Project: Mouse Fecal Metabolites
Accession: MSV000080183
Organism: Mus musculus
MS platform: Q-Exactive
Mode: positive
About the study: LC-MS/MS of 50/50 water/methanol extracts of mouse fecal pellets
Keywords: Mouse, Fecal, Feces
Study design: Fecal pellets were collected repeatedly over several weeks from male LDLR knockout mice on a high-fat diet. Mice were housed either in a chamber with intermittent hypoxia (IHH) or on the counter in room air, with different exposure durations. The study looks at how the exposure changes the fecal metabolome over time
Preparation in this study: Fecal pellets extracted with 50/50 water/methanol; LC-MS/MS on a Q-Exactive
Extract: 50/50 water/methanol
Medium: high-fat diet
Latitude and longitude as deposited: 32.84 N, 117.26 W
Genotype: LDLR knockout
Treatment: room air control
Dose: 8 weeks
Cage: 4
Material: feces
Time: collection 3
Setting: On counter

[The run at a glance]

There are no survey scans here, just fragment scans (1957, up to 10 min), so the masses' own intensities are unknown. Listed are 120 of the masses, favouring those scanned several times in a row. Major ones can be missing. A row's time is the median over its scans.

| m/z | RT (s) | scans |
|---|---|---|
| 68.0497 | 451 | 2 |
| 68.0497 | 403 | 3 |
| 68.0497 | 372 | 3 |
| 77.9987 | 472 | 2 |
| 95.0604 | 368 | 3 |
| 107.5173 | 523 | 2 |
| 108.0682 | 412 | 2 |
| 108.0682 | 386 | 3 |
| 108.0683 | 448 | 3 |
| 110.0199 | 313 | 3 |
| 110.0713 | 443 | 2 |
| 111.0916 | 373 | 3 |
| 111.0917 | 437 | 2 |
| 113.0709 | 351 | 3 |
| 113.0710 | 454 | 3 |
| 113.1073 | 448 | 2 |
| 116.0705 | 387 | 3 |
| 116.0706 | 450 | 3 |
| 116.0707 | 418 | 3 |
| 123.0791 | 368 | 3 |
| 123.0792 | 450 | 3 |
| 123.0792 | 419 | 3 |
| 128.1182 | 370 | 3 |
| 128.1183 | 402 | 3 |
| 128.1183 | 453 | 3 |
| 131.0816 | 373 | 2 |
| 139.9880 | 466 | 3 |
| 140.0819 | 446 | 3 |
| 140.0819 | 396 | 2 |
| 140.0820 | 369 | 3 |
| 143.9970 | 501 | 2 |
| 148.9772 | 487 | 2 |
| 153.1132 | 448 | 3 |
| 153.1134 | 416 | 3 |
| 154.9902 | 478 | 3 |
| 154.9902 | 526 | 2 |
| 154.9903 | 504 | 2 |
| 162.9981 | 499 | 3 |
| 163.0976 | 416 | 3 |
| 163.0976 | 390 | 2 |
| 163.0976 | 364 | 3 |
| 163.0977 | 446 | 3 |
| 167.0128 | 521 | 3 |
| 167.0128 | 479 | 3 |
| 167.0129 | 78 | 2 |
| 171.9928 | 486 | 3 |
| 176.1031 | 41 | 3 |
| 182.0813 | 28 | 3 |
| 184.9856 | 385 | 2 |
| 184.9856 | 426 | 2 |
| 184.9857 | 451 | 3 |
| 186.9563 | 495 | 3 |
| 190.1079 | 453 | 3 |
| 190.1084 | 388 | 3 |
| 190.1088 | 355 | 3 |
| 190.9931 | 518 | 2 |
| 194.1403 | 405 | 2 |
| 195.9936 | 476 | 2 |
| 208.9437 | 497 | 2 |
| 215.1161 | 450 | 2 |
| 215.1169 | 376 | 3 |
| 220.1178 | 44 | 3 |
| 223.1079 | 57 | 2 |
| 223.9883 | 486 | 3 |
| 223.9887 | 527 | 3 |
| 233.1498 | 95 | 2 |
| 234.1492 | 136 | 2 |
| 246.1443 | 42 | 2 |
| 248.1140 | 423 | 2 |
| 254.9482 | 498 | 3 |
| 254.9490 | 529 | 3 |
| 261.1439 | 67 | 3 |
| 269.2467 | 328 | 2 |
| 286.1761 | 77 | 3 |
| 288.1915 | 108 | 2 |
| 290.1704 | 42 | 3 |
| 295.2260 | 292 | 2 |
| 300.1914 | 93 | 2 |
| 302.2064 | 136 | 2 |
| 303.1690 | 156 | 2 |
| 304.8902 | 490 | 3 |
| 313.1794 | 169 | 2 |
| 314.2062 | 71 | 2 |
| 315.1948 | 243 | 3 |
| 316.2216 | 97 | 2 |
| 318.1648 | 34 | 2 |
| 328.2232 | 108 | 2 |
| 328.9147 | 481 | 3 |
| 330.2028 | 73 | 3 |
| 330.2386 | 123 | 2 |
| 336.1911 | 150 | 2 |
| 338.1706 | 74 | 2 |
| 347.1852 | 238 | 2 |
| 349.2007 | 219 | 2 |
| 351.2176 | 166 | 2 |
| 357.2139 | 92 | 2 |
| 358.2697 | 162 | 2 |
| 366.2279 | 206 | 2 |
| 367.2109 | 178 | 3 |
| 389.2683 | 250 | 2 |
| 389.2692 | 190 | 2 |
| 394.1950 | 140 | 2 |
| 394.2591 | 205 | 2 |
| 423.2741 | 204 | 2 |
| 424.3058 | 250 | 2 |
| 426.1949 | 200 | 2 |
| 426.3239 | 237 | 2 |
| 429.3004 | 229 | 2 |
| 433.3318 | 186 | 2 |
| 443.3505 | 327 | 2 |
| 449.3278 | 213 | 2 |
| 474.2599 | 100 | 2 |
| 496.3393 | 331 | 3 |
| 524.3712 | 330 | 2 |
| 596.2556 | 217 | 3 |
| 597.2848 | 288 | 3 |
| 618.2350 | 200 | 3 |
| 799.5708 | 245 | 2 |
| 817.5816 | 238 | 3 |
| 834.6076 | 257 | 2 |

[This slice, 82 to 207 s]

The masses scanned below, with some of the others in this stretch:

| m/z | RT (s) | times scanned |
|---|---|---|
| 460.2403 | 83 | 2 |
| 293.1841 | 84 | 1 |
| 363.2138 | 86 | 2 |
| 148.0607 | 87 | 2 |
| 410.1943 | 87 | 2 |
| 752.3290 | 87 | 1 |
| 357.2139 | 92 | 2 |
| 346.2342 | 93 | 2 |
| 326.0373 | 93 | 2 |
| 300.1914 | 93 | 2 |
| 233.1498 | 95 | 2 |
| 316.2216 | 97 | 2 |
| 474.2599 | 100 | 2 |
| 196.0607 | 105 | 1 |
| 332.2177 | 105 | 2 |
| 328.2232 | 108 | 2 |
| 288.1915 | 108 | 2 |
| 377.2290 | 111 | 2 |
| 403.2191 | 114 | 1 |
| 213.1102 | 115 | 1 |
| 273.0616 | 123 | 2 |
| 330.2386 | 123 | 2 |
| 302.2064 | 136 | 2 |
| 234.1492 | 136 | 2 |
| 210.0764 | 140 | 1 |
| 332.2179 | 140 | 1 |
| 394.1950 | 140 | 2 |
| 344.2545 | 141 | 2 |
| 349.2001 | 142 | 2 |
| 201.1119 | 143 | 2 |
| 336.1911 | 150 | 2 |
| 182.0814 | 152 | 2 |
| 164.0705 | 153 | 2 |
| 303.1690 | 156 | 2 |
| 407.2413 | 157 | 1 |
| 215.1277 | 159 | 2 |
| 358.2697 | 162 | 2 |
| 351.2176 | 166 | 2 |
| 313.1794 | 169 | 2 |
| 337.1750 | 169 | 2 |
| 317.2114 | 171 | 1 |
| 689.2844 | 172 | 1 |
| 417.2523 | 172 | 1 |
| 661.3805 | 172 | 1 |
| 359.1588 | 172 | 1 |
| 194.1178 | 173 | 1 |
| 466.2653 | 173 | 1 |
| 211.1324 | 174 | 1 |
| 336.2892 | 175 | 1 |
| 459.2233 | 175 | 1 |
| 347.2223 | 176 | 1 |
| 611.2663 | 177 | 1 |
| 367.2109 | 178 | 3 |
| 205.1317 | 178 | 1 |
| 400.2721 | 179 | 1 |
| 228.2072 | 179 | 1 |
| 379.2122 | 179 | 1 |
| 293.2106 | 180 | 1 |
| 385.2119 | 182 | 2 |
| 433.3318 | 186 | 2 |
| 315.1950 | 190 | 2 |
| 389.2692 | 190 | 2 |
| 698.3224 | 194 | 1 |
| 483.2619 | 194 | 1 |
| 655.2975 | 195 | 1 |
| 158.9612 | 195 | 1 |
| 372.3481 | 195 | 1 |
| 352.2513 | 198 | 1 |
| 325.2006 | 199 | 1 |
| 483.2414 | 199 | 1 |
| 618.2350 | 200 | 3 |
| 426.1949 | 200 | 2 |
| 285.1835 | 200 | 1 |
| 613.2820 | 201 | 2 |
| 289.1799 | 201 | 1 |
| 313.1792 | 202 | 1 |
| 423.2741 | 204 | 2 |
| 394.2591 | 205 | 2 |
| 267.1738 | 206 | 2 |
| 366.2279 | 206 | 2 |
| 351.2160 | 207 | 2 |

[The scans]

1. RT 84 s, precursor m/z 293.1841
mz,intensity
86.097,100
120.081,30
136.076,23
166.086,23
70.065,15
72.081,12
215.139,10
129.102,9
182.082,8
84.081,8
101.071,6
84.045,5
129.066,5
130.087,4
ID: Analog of H-Leu-Phe-OH (CC(C)CC(N)C(=O)NC(Cc1ccccc1)C(=O)O); mass difference +14.0157, +CH2. Ion C16H25N2O3+, neutral C16H24N2O3. Likely change: one more CH2 (methylated form or homolog). The formula is firmer than the structure.
Fragment ions: 215.139 C10H19N2O3+ loss of C6H6; 166.086 C9H12NO2+; 136.076 C8H10NO+; 130.087 C6H12NO2+; 129.102 C6H13N2O+; 120.081 C8H10N+; 101.071 C4H9N2O+; 86.097 C5H12N+; 84.081 C5H10N+; 84.045 C4H6NO+; 72.081 C4H10N+; 70.065 C4H8N+

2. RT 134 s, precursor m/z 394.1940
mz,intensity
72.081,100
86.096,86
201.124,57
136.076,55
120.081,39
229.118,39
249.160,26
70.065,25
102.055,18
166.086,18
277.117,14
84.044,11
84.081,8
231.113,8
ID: Tentative: Glu-Val-Phe (C19H27N3O6, [M+H]+), CC(C)C(NC(=O)C(N)CCC(=O)O)C(=O)NC(Cc1ccccc1)C(=O)O, or a close isomer. (Polypeptides).
Fragment ions: 229.118 C10H17N2O4+; 201.124 C9H17N2O3+; 166.086 C9H12NO2+; 136.076 C8H10NO+; 120.081 C8H10N+; 102.055 C4H8NO2+; 86.096 C5H12N+; 84.081 C5H10N+; 84.044 C4H6NO+; 72.081 C4H10N+; 70.065 C4H8N+

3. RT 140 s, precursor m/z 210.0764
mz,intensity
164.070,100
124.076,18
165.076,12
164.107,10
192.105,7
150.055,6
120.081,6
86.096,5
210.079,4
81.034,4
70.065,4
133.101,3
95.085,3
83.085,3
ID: Likely formula C10H11NO4 ([M+H]+, ion C10H12NO4+).
Fragment ions: 164.070 C9H10NO2+ loss of CH2O2; 150.055 C8H8NO2+ loss of C2H4O2; 124.076 C7H10NO+ loss of C3H2O3; 120.081 C8H10N+ loss of C2H2O4; 81.034 C5H5O+

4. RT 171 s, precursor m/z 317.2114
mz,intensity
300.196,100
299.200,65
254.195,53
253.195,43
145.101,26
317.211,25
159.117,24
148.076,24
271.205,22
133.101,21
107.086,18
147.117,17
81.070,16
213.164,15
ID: Neutral losses: H2O to 299.200, CH2O2 to 271.205, CH2O2 + H2O to 253.195. Small ions: 159.117 C12H15+, 147.117 C11H15+, 145.101 C11H13+, 133.101 C10H13+, 107.086 C8H11+, 81.070 C6H9+.

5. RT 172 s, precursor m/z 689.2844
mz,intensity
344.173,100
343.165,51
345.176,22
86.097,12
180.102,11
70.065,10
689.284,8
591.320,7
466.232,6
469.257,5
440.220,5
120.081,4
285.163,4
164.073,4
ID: Small ions: 86.097 C5H12N+, 70.065 C4H8N+.

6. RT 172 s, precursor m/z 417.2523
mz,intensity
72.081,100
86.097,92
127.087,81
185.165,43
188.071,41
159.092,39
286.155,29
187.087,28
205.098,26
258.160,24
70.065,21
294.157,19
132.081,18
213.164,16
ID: [M+H]+ of C22H32N4O4; a weak lead is CC(C)CC(NC(=O)C(N)C(C)C)C(=O)NC(Cc1c[nH]c2ccccc12)C(=O)O or something close to it. Likely class: Polypeptides.
Structure candidates for C22H32N4O4 [M+H]+, most likely first: CC(C)CC(NC(=O)C(N)C(C)C)C(=O)NC(Cc1c[nH]c2ccccc12)C(=O)O: 14%; CCC(C)C(NC(=O)C(N)C(C)C)C(=O)NC(Cc1c[nH]c2ccccc12)C(=O)O: 5%; none of these: 81%
Fragment ions: 286.155 C16H20N3O2+; 258.160 C15H20N3O+; 213.164 C16H21+; 205.098 C11H13N2O2+; 188.071 C11H10NO2+; 187.087 C11H11N2O+; 185.165 C10H21N2O+; 159.092 C10H11N2+; 132.081 C9H10N+; 127.087 C6H11N2O+; 86.097 C5H12N+; 72.081 C4H10N+; 70.065 C4H8N+

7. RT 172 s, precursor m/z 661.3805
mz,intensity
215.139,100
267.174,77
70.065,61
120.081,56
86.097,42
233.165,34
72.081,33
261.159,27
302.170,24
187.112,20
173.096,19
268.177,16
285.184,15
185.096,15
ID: Small ions: 120.081 C8H10N+, 86.097 C5H12N+, 72.081 C4H10N+, 70.065 C4H8N+. Commonly read as 120.081 (phenylalanine immonium), 86.097 (leucine or isoleucine immonium), 70.065 (proline immonium), though other structures fit.

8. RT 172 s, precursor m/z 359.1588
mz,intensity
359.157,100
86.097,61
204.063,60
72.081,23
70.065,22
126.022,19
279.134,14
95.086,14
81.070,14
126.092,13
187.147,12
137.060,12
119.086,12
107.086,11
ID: Tentative composition C17H24N2NaO5+. A better scan would help confirm this.
Fragment ions: 359.157 C17H24N2NaO5+ (precursor); 204.063 C9H11NNaO3+; 187.147 C14H19+; 137.060 C8H9O2+; 126.092 C7H12NO+; 119.086 C9H11+; 107.086 C8H11+; 95.086 C7H11+; 86.097 C5H12N+; 81.070 C6H9+; 72.081 C4H10N+; 70.065 C4H8N+

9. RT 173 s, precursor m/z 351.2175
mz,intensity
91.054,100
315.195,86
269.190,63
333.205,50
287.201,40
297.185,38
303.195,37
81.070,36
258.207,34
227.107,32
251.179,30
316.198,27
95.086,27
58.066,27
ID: Neutral losses: H2O to 333.205, 2 H2O to 315.195, 3 H2O to 297.185, CH2O2 + H2O to 287.201. Small ions: 95.086 C7H11+, 91.054 C7H7+, 81.070 C6H9+, 58.066 C3H8N+. Commonly read as 91.054 (benzyl or tropylium), though other structures fit.

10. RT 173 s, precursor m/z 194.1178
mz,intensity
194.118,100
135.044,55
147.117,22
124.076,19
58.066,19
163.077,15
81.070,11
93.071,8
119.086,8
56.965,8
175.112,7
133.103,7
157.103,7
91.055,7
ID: Likely formula C11H15NO2 ([M+H]+, ion C11H16NO2+).
Structure candidates for C11H15NO2 [M+H]+, most likely first: 3,4-Methylenedioxy-N-methylamphetamine (MDMA), CNC(C)Cc1ccc2c(c1)OCO2: 48%; none of these: 52%
Fragment ions: 194.118 C11H16NO2+ (precursor); 135.044 C8H7O2+ loss of C3H9N; 124.076 C7H10NO+ loss of C4H6O; 119.086 C9H11+ loss of C2H5NO2; 93.071 C7H9+; 91.055 C7H7+; 81.070 C6H9+; 58.066 C3H8N+

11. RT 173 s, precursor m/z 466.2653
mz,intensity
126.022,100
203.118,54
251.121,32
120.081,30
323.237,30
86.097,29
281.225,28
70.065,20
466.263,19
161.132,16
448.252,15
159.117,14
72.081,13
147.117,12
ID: Tentative composition C25H40NO5S+. A better scan would help confirm this.
Fragment ions: 466.263 C25H40NO5S+ (precursor); 448.252 C25H38NO4S+ loss of H2O; 323.237 C23H31O+; 281.225 C21H29+; 161.132 C12H17+; 159.117 C12H15+; 147.117 C11H15+; 126.022 C2H8NO3S+; 120.081 C8H10N+; 86.097 C5H12N+; 72.081 C4H10N+; 70.065 C4H8N+

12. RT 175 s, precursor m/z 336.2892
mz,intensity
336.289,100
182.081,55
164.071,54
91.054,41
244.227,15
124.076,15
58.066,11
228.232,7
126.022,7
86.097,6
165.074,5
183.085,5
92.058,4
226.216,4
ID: Ion formula C21H38NO2+; adduct and structure open.

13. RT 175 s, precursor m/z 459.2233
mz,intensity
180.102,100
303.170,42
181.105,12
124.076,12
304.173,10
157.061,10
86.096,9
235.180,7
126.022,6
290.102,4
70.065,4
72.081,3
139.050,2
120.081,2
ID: Small ions: 86.096 C5H12N+. Candidate ion formulas, none certain: C23H31N4O6+ 0.12.

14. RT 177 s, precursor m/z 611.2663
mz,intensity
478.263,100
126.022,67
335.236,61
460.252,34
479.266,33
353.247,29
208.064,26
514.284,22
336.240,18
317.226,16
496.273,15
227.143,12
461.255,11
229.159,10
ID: Likely formula C26H43NO10S2 ([M+NH4]+, ion C26H47N2O10S2+).
Structure candidates for C26H43NO10S2 [M+NH4]+, most likely first: CC(CCC(=O)NCCS(=O)(=O)O)C1CCC2C3C(=O)CC4CC(OS(=O)(=O)O)CCC4(C)C3CC(O)C12C (in silico): 6%; CC(CCC(=O)NCCS(=O)(=O)O)C1CCC2C3C(OS(=O)(=O)O)CC4CC(=O)CCC4(C)C3CC(O)C12C (in silico): 4%; none of these: 90%
Fragment ions: 514.284 C26H44NO7S+ loss of H3NO3S; 496.273 C23H46NO6S2+; 229.159 C16H21O+; 227.143 C16H19O+; 208.064 C7H14NO4S+; 126.022 C2H8NO3S+

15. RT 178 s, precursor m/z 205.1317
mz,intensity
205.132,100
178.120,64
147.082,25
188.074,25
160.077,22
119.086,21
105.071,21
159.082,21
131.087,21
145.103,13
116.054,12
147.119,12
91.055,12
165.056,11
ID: Tentative composition C10H18N2NaO+. A better scan would help confirm this.

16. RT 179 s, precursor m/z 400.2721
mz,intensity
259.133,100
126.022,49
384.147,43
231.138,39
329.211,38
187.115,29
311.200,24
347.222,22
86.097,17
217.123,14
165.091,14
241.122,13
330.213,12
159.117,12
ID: Tentative composition C21H38NO6+. A better scan would help confirm this. Some main peaks are unassigned, so the spectrum may be mixed.

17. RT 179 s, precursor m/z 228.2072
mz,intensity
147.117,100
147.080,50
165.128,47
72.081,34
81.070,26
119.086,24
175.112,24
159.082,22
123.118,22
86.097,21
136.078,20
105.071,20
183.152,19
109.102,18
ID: Tentative composition C12H26N3O+. The call may need more than this one scan.

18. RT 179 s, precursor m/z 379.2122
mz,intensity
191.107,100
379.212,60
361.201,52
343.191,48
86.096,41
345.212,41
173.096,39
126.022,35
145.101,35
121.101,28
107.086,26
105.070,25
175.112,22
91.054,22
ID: Neutral losses: H2O to 361.201, 2 H2O to 343.191. Candidate ion formulas, none certain: C22H27N4O2+ 0.61. The first would be C22H26N4O2 as [M+H]+. If C22H27N4O2+: assigned product ions: 361.201 C22H25N4O+, 343.191 C22H23N4+, 191.107 C12H15O2+, 175.112 C12H15O+, 173.096 C12H13O+, 145.101 C11H13+, 121.101 C9H13+, 107.086 C8H11+, 105.070 C8H9+, 91.054 C7H7+, 86.096 C5H12N+.

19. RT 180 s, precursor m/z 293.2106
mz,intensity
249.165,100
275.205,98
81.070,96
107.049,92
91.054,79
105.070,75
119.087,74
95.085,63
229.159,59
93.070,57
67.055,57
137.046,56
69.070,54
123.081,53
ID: Small ions: 105.070 C8H9+, 95.085 C7H11+, 93.070 C7H9+, 91.054 C7H7+, 81.070 C6H9+, 69.070 C5H9+, 67.055 C5H7+. Commonly read as 91.054 (benzyl or tropylium), though other structures fit.

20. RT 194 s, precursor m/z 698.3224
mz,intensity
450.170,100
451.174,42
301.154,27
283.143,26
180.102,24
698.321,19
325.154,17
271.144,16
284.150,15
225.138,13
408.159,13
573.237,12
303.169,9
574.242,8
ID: Likely formula C35H47N5O8S ([M+H]+, ion C35H48N5O8S+).
Fragment ions: 698.321 C35H48N5O8S+ (precursor); 573.237 C28H37N4O7S+; 303.169 C17H23N2O3+; 180.102 C10H14NO2+

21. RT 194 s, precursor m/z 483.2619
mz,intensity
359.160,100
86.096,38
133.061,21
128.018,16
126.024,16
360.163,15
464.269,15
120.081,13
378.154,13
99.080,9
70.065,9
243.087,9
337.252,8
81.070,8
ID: Small ions: 120.081 C8H10N+, 86.096 C5H12N+, 81.070 C6H9+, 70.065 C4H8N+. Commonly read as 86.096 (leucine or isoleucine immonium), though other structures fit.

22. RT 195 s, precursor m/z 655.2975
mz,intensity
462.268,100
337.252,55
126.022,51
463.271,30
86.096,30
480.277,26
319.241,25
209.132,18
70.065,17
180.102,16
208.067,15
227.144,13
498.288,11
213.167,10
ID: Likely formula C28H47NO11S2 ([M+NH4]+, ion C28H51N2O11S2+). Likely class: Steroids and steroid derivatives.
Fragment ions: 227.144 C16H19O+; 213.167 C13H25S+; 180.102 C10H14NO2+; 126.022 C2H8NO3S+; 86.096 C5H12N+; 70.065 C4H8N+

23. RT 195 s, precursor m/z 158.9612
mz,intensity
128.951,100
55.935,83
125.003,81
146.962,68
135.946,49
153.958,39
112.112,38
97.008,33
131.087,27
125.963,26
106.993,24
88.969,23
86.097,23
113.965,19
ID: Reads as inorganic or metal-containing ion.

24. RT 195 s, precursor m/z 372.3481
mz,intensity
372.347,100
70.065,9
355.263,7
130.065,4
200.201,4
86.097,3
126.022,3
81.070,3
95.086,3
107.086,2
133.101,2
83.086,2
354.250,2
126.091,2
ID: Tentative composition C22H46NO3+. A better scan would help confirm this.
Fragment ions: 372.347 C22H46NO3+ (precursor); 200.201 C12H26NO+; 133.101 C10H13+; 126.091 C7H12NO+; 107.086 C8H11+; 95.086 C7H11+; 86.097 C5H12N+; 83.086 C6H11+; 81.070 C6H9+; 70.065 C4H8N+

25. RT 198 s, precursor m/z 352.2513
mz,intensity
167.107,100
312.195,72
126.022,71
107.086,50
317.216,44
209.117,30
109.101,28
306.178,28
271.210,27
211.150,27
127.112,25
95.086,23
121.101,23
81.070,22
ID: Likely formula C20H30O4 ([M+NH4]+, ion C20H34NO4+). A better scan would help confirm this.
Structure candidates for C20H30O4 [M+NH4]+, most likely first: 9,13-Epidioxy-8(14)-abieten-18-oic acid, CC(C)C12C=C3CCC4C(C)(C(=O)O)CCCC4(C)C3(CC1)OO2: 11%; none of these: 89%
Fragment ions: 209.117 C12H17O3+; 167.107 C10H15O2+; 127.112 C8H15O+; 121.101 C9H13+; 109.101 C8H13+; 107.086 C8H11+; 95.086 C7H11+; 81.070 C6H9+

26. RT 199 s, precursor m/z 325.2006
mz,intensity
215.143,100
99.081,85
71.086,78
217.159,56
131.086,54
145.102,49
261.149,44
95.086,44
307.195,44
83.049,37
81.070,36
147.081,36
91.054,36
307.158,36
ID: Small ions: 145.102 C11H13+, 131.086 C10H11+, 95.086 C7H11+, 91.054 C7H7+, 81.070 C6H9+, 71.086 C5H11+. Commonly read as 91.054 (benzyl or tropylium), though other structures fit.

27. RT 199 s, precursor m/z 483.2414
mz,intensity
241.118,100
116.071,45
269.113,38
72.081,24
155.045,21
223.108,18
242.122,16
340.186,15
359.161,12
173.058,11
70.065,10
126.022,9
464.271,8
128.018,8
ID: Small ions: 116.071 C5H10NO2+, 72.081 C4H10N+, 70.065 C4H8N+.

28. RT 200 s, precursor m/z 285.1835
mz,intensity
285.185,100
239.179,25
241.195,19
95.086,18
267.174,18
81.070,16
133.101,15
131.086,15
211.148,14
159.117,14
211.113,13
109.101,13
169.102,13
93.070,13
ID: Neutral losses: H2O to 267.174, CO2 to 241.195, CH2O2 to 239.179. Small ions: 169.102 C13H13+, 159.117 C12H15+, 133.101 C10H13+, 131.086 C10H11+, 109.101 C8H13+, 95.086 C7H11+, 93.070 C7H9+, 81.070 C6H9+.

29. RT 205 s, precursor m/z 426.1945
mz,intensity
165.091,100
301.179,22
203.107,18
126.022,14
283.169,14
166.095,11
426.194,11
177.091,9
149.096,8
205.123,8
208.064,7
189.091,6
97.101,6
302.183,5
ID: Likely formula C21H31NO6S ([M+H]+, ion C21H32NO6S+).
Fragment ions: 426.194 C21H32NO6S+ (precursor); 301.179 C19H25O3+; 283.169 C19H23O2+; 208.064 C7H14NO4S+; 205.123 C13H17O2+; 203.107 C13H15O2+; 189.091 C12H13O2+; 177.091 C11H13O2+; 165.091 C10H13O2+; 149.096 C10H13O+; 126.022 C2H8NO3S+; 97.101 C7H13+

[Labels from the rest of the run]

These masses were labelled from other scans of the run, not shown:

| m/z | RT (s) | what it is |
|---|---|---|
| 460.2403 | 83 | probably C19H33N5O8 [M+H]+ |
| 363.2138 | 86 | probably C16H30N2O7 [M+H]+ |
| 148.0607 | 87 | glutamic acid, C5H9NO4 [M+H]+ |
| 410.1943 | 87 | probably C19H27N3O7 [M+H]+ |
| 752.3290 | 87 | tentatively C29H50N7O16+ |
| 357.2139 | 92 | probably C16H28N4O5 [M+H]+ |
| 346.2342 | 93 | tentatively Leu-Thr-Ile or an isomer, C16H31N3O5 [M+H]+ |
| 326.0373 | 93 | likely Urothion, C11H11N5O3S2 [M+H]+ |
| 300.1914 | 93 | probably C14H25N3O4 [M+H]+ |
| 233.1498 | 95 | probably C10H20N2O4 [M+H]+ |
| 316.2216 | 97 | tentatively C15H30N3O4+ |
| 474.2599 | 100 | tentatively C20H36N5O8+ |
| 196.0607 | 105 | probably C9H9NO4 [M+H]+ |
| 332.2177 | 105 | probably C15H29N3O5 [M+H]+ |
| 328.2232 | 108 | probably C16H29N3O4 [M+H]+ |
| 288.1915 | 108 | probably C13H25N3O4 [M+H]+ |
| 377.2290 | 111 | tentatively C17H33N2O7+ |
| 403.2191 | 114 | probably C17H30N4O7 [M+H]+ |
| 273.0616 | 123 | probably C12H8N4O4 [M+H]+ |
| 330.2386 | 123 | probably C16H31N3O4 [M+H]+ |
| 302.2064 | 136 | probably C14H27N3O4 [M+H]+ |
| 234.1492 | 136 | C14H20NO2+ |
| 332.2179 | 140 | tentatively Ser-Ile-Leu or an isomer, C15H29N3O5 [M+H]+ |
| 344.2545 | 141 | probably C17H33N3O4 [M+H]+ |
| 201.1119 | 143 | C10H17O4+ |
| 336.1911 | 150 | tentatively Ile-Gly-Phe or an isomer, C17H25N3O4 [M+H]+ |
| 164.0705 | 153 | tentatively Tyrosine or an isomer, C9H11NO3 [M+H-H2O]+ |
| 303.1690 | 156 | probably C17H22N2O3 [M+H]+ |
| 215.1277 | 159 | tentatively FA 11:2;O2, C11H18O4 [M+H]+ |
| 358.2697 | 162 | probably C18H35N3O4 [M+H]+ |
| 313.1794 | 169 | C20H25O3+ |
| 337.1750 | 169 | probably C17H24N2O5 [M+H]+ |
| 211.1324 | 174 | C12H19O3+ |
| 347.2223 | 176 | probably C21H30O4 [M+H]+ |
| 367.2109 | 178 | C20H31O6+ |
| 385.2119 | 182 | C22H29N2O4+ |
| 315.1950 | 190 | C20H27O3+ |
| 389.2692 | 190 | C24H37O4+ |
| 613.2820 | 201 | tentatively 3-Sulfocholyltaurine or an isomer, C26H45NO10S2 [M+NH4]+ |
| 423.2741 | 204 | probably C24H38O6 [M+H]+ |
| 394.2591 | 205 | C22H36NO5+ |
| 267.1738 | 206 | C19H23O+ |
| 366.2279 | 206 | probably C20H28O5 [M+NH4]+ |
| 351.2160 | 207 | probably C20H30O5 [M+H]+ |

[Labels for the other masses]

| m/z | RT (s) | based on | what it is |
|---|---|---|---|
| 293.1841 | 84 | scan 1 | C16H25N2O3+ |
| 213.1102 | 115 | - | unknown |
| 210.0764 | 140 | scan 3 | probably C10H11NO4 [M+H]+ |
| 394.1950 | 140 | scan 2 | tentatively Glu-Val-Phe or an isomer, C19H27N3O6 [M+H]+ |
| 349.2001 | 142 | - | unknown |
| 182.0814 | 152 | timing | probably [M+H]+ of the molecule that gives 164.0705 (tentatively Tyrosine or an isomer) |
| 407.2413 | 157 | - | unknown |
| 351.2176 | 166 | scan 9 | unknown |
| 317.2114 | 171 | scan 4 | unknown |
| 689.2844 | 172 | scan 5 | unknown |
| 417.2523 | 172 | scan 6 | tentatively CC(C)CC(NC(=O)C(N)C(C)C)C(=O)NC(Cc1c[nH]c2ccccc12)C(=O)O or an isomer, C22H32N4O4 [M+H]+ |
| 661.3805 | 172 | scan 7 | unknown |
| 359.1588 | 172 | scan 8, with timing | probably [M+Na]+ of the molecule that gives 337.1750 (C17H24N2O5) |
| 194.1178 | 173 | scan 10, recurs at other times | probably C11H15NO2 [M+H]+ (perhaps background, or a peak's tail) |
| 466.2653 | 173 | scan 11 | tentatively C25H40NO5S+ |
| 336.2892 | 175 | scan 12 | probably C21H38NO2+ |
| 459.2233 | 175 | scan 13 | unknown |
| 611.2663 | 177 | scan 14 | probably C26H43NO10S2 [M+NH4]+ |
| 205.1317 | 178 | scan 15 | tentatively C10H18N2NaO+ |
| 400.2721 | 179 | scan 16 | tentatively C21H38NO6+ (the spectrum may be mixed) |
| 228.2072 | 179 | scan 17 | tentatively C12H26N3O+ |
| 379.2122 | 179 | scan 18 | unknown |
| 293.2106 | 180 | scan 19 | unknown |
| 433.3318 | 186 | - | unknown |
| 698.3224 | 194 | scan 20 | probably C35H47N5O8S [M+H]+ |
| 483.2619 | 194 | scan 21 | unknown |
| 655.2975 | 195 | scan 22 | probably C28H47NO11S2 [M+NH4]+ |
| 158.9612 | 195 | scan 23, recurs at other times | probably an inorganic or metal-containing ion (perhaps background, or a peak's tail) |
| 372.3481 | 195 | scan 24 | tentatively C22H46NO3+ |
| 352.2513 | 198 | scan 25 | probably C20H30O4 [M+NH4]+ |
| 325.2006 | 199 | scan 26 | unknown |
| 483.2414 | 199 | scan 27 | unknown |
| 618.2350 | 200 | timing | probably [M+Na]+ of the molecule that gives 613.2820 (tentatively 3-Sulfocholyltaurine or an isomer) |
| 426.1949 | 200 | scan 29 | probably C21H31NO6S [M+H]+ |
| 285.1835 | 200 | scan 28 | unknown |
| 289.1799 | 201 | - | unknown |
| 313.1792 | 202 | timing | probably [M+H-2H2O]+ of the molecule that gives 366.2279 (C20H28O5) |

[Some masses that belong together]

- At 153 s, 2 masses probably come from one molecule, tentatively Tyrosine or an isomer (C9H11NO3): 164.0705 [M+H-H2O]+ and 182.0814 [M+H]+.
- At 169 s, 2 masses probably come from one molecule, C17H24N2O5: 337.1750 [M+H]+ and 359.1588 [M+Na]+.
- At 201 s, 2 masses probably come from one molecule, tentatively 3-Sulfocholyltaurine or an isomer (C26H45NO10S2): 613.2820 [M+NH4]+ and 618.2350 [M+Na]+.
- At 206 s, 2 masses probably come from one molecule, C20H28O5: 366.2279 [M+NH4]+ and 313.1792 [M+H-2H2O]+.